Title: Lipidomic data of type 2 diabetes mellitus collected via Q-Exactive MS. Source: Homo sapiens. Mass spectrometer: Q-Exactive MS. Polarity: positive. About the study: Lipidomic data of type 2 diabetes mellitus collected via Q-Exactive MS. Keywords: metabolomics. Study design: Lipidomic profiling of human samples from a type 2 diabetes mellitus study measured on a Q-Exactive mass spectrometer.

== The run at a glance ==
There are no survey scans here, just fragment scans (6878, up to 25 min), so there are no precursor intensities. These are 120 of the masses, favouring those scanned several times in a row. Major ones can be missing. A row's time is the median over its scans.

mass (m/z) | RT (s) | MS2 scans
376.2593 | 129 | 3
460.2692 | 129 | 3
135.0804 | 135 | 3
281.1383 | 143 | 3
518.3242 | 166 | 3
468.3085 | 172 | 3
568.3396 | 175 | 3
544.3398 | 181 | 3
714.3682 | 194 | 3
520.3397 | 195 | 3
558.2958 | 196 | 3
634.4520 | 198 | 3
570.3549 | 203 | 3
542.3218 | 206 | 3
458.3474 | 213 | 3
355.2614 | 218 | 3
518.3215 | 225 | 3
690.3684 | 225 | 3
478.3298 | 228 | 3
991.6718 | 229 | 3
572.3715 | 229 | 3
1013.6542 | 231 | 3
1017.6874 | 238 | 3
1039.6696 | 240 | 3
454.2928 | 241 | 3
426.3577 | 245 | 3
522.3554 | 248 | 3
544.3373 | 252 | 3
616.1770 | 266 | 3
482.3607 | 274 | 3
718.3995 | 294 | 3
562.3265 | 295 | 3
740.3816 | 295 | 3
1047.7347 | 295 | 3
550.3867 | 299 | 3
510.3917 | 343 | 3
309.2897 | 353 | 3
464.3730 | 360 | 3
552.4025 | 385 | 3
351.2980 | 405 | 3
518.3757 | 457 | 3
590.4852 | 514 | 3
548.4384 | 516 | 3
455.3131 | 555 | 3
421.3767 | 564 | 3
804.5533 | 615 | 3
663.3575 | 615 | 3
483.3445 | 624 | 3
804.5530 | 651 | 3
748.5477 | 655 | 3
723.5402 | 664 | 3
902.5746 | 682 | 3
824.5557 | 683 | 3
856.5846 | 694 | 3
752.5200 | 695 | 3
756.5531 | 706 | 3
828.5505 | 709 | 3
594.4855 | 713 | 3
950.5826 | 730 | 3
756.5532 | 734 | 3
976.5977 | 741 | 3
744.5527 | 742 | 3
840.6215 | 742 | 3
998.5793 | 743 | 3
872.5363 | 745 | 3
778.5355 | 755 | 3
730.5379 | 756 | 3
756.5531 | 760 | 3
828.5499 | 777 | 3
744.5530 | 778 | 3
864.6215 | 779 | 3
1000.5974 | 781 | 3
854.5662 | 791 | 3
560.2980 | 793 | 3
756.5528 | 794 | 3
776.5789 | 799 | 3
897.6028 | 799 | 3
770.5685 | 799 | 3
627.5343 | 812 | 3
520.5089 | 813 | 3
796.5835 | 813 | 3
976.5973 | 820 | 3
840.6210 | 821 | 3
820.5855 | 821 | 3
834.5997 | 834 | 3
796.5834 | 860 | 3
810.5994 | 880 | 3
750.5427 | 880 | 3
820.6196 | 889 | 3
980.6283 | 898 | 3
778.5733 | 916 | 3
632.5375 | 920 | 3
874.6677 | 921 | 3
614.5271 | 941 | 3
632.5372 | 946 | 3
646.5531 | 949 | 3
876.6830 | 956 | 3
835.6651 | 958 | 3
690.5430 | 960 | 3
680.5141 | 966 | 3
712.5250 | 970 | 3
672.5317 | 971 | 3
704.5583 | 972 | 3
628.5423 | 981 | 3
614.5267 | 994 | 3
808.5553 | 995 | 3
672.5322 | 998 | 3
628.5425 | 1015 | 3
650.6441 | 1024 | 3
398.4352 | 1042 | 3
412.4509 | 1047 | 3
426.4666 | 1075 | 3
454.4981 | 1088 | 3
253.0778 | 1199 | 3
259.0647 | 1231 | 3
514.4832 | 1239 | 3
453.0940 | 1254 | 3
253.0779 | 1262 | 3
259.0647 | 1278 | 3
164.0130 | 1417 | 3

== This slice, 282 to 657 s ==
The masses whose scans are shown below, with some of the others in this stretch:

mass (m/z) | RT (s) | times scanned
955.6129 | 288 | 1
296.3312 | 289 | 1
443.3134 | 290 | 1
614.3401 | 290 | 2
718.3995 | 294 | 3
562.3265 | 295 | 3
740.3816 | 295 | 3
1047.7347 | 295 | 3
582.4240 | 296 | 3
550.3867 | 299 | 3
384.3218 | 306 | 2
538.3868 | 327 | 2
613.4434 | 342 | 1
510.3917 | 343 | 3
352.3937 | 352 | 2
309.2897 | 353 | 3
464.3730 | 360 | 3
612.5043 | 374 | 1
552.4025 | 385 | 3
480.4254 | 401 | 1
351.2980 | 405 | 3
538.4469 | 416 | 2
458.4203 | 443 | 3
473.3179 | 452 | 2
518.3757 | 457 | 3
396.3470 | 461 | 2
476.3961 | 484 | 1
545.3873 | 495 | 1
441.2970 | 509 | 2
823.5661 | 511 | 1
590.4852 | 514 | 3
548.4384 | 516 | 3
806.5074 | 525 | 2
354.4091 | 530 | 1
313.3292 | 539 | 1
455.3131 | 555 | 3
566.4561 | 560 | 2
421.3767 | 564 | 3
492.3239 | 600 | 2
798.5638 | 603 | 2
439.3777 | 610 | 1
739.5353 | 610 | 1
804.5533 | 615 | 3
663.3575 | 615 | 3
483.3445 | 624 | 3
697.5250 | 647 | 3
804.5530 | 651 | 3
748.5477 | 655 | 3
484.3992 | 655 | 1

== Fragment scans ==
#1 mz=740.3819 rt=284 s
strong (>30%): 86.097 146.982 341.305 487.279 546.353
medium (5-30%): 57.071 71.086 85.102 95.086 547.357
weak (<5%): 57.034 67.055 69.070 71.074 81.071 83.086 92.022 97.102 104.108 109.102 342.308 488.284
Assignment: By mass alone: 95.086 C7H11+, 86.097 C5H12N+, 85.102 C6H13+, 71.086 C5H11+.

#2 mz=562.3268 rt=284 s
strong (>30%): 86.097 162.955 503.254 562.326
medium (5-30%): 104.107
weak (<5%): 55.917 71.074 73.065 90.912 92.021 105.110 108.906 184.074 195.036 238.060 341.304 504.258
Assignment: Probably LPC 18:0, C26H54NO7P, as [M+K]+. (p = 0.78).
Peaks: 86.097 C5H12N+ | 104.107 C5H14NO+ | 162.955 C2H5KO4P+ | 503.254 C23H45KO7P+ | 562.326 C26H54KNO7P+ (precursor)

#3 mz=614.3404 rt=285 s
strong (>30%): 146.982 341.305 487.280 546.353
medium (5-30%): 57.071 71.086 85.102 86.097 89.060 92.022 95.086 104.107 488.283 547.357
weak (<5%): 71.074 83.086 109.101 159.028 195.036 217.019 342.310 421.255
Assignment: By mass alone: 104.107 C5H14NO+, 95.086 C7H11+, 89.060 C4H9O2+, 86.097 C5H12N+, 85.102 C6H13+, 71.086 C5H11+. Commonly read as 86.097 (leucine or isoleucine immonium), though other structures fit.

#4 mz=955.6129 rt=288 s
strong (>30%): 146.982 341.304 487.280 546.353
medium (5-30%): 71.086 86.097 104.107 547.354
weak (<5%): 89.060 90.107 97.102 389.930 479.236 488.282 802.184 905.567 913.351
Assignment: By mass alone: 104.107 C5H14NO+, 86.097 C5H12N+, 71.086 C5H11+. Commonly read as 86.097 (leucine or isoleucine immonium), though other structures fit.

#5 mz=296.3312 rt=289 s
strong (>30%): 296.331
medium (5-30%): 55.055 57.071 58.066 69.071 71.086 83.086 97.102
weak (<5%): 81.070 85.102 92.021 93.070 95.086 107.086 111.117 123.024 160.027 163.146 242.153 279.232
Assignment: C20H42N+; most likely C20H41N as [M+H]+. No structure assigned. (p = 0.84).
Peaks: 55.055 C4H7+ | 57.071 C4H9+ | 58.066 C3H8N+ | 69.071 C5H9+ | 71.086 C5H11+ | 81.070 C6H9+ | 83.086 C6H11+ | 85.102 C6H13+ | 95.086 C7H11+ | 97.102 C7H13+ | 111.117 C8H15+ | 296.331 C20H42N+ (precursor)

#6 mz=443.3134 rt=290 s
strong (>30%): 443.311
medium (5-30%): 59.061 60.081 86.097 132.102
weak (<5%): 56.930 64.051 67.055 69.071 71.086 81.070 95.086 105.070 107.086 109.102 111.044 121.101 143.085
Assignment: By mass alone: 111.044 C6H7O2+, 109.102 C8H13+, 107.086 C8H11+, 105.070 C8H9+, 95.086 C7H11+, 86.097 C5H12N+, 81.070 C6H9+, 71.086 C5H11+, 67.055 C5H7+, 60.081 C3H10N+. Commonly read as 86.097 (leucine or isoleucine immonium), though other structures fit.

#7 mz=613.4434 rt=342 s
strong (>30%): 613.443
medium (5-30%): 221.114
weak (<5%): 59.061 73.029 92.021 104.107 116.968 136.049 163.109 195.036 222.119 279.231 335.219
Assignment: Ion formula C36H62NaO6+; adduct and structure open. This ion alone may not settle the call. (p = 0.93).
Peaks: 73.029 C3H5O2+ | 221.114 C11H18NaO3+ | 335.219 C18H32NaO4+ | 613.443 C36H62NaO6+ (precursor)

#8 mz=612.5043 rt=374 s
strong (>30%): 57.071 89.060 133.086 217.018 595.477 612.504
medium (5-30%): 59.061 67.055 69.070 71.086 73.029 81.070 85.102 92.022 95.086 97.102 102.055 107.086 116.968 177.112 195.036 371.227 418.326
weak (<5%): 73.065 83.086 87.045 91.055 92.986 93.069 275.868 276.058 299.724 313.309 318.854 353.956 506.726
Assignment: C32H70NO9+; most likely C32H66O9 as [M+NH4]+. No structure assigned. (p = 0.93). Likely class: Organooxygen compounds.
Candidates for C32H66O9 [M+NH4]+, with the chance of each: CCCCCCCCCCCCCCCCOCCOCCOCCOCCOCCOCCOCCOCCO, p=49% | something else, p=51%
Peaks: 57.071 C4H9+ | 67.055 C5H7+ | 69.070 C5H9+ | 71.086 C5H11+ | 73.029 C3H5O2+ | 73.065 C4H9O+ | 81.070 C6H9+ | 83.086 C6H11+ | 85.102 C6H13+ | 87.045 C4H7O2+ | 95.086 C7H11+ | 97.102 C7H13+ | 107.086 C8H11+ | 612.504 C32H70NO9+ (precursor)

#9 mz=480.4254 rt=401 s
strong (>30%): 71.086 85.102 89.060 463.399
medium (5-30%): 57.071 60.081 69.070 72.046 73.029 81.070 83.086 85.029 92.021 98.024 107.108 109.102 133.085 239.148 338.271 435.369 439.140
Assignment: C26H58NO6+; most likely C26H54O6 as [M+NH4]+. No structure assigned. (p = 0.94). Likely class: Organooxygen compounds.
Candidates for C26H54O6 [M+NH4]+, with the chance of each: 2-[2-[2-[2-(2-hexadecoxyethoxy)ethoxy]ethoxy]ethoxy]ethanol, CCCCCCCCCCCCCCCCOCCOCCOCCOCCOCCO, p=48% | something else, p=52%
Peaks: 57.071 C4H9+ | 69.070 C5H9+ | 71.086 C5H11+ | 73.029 C3H5O2+ | 81.070 C6H9+ | 83.086 C6H11+ | 85.029 C4H5O2+ | 85.102 C6H13+ | 109.102 C8H13+ | 435.369 C24H51O6+

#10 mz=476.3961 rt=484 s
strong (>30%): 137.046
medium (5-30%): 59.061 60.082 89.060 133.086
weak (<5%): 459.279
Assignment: By mass alone: 133.086 C6H13O3+, 89.060 C4H9O2+.

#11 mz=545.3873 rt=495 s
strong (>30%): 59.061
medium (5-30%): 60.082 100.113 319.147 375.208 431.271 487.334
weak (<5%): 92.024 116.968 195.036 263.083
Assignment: By mass alone: 100.113 C6H14N+, 60.082 C3H10N+.

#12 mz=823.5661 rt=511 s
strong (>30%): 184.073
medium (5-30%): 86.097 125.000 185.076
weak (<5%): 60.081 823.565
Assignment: Probably PC 38:6;O, C46H80NO9P, as [M+H]+. What was isolated is the M+1 isotope of that ion. (p = 0.75)

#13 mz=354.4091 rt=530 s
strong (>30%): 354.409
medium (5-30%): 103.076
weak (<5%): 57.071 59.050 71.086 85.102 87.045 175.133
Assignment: By mass alone: 103.076 C5H11O2+, 87.045 C4H7O2+, 85.102 C6H13+, 71.086 C5H11+.

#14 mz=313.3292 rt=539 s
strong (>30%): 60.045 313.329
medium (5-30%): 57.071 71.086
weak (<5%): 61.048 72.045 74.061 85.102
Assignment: By mass alone: 85.102 C6H13+, 71.086 C5H11+.

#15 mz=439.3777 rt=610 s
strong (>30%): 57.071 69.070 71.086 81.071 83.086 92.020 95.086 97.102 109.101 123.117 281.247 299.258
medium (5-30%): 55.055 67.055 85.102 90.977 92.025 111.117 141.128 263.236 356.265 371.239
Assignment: C27H51O4+; most likely C27H52O5 as [M+H-H2O]+. No structure assigned. (p = 0.87). Likely class: Glycerolipids.
Peaks: 55.055 C4H7+ | 57.071 C4H9+ | 67.055 C5H7+ | 69.070 C5H9+ | 71.086 C5H11+ | 81.071 C6H9+ | 83.086 C6H11+ | 85.102 C6H13+ | 92.025 C6H4O+• | 95.086 C7H11+ | 97.102 C7H13+ | 109.101 C8H13+ | 111.117 C8H15+ | 123.117 C9H15+ | 141.128 C9H17O+ | 281.247 C18H33O2+ | 299.258 C18H35O3+

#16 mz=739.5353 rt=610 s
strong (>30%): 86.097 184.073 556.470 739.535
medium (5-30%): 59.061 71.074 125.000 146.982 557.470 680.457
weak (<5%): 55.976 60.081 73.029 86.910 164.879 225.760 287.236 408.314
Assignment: C39H77N2NaO7P+; most likely C39H77N2O7P as [M+Na]+. No structure assigned. (p = 0.96). Likely class: Sphingolipids.
Peaks: 59.061 C2H7N2+ | 86.097 C5H12N+ | 146.982 C2H5NaO4P+ | 556.470 C34H63NNaO3+ | 739.535 C39H77N2NaO7P+ (precursor)

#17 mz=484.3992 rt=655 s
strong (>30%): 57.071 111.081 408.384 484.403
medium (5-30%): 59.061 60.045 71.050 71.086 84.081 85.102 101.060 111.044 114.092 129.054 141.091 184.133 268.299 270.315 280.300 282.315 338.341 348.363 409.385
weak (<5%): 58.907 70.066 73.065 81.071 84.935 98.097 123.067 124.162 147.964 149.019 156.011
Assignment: By mass alone: 114.092 C6H12NO+, 111.081 C7H11O+, 111.044 C6H7O2+, 101.060 C5H9O2+, 85.102 C6H13+, 84.081 C5H10N+, 71.086 C5H11+, 71.050 C4H7O+, 60.045 C2H6NO+, 59.061 C2H7N2+.

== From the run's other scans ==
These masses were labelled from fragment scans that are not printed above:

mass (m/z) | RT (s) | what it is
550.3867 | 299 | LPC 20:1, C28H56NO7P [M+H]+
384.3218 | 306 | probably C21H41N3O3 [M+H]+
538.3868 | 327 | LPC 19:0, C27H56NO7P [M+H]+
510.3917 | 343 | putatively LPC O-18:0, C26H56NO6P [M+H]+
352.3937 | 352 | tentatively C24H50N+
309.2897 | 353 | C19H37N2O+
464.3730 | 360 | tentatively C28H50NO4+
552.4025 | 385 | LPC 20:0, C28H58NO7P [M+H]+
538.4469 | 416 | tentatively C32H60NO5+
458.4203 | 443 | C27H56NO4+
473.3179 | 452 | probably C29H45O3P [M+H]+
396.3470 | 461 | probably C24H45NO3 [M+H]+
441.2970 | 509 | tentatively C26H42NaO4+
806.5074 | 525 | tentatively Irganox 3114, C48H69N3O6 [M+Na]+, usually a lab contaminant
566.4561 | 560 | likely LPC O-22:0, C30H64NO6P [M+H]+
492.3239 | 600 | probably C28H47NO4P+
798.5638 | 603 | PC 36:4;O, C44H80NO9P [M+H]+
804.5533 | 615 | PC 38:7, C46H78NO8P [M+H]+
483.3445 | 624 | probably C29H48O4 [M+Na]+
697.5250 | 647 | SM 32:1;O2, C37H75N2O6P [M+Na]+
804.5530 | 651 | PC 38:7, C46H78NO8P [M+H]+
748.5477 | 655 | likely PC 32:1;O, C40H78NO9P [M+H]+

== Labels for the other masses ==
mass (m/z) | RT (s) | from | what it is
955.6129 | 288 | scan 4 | unassigned
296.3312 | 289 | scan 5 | probably C20H41N [M+H]+
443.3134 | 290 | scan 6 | unassigned
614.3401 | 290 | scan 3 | unassigned
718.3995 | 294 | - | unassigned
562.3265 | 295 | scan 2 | likely LPC 18:0, C26H54NO7P [M+K]+
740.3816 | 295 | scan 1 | unassigned
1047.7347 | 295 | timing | probably [2M+H]+ of the molecule that gives 562.3265 (likely LPC 18:0)
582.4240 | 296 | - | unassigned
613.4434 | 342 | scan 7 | probably C36H62NaO6+
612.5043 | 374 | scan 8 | probably C32H66O9 [M+NH4]+
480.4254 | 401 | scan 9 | probably C26H54O6 [M+NH4]+
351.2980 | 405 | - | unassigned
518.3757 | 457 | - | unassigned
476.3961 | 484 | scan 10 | unassigned
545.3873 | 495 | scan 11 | unassigned
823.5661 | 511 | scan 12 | perhaps an isotope peak of C46H81NO9P+
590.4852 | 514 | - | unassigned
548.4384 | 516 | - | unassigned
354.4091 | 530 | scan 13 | unassigned
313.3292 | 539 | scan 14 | unassigned
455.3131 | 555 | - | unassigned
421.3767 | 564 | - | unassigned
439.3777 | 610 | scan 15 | probably C27H52O5 [M+H-H2O]+
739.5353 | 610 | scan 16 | probably C39H77N2O7P [M+Na]+
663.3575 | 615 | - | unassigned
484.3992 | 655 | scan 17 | unassigned

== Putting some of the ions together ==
- At 295 s, 2 masses probably come from one molecule, likely LPC 18:0 (C26H54NO7P): 562.3265 [M+K]+ and 1047.7347 [2M+H]+.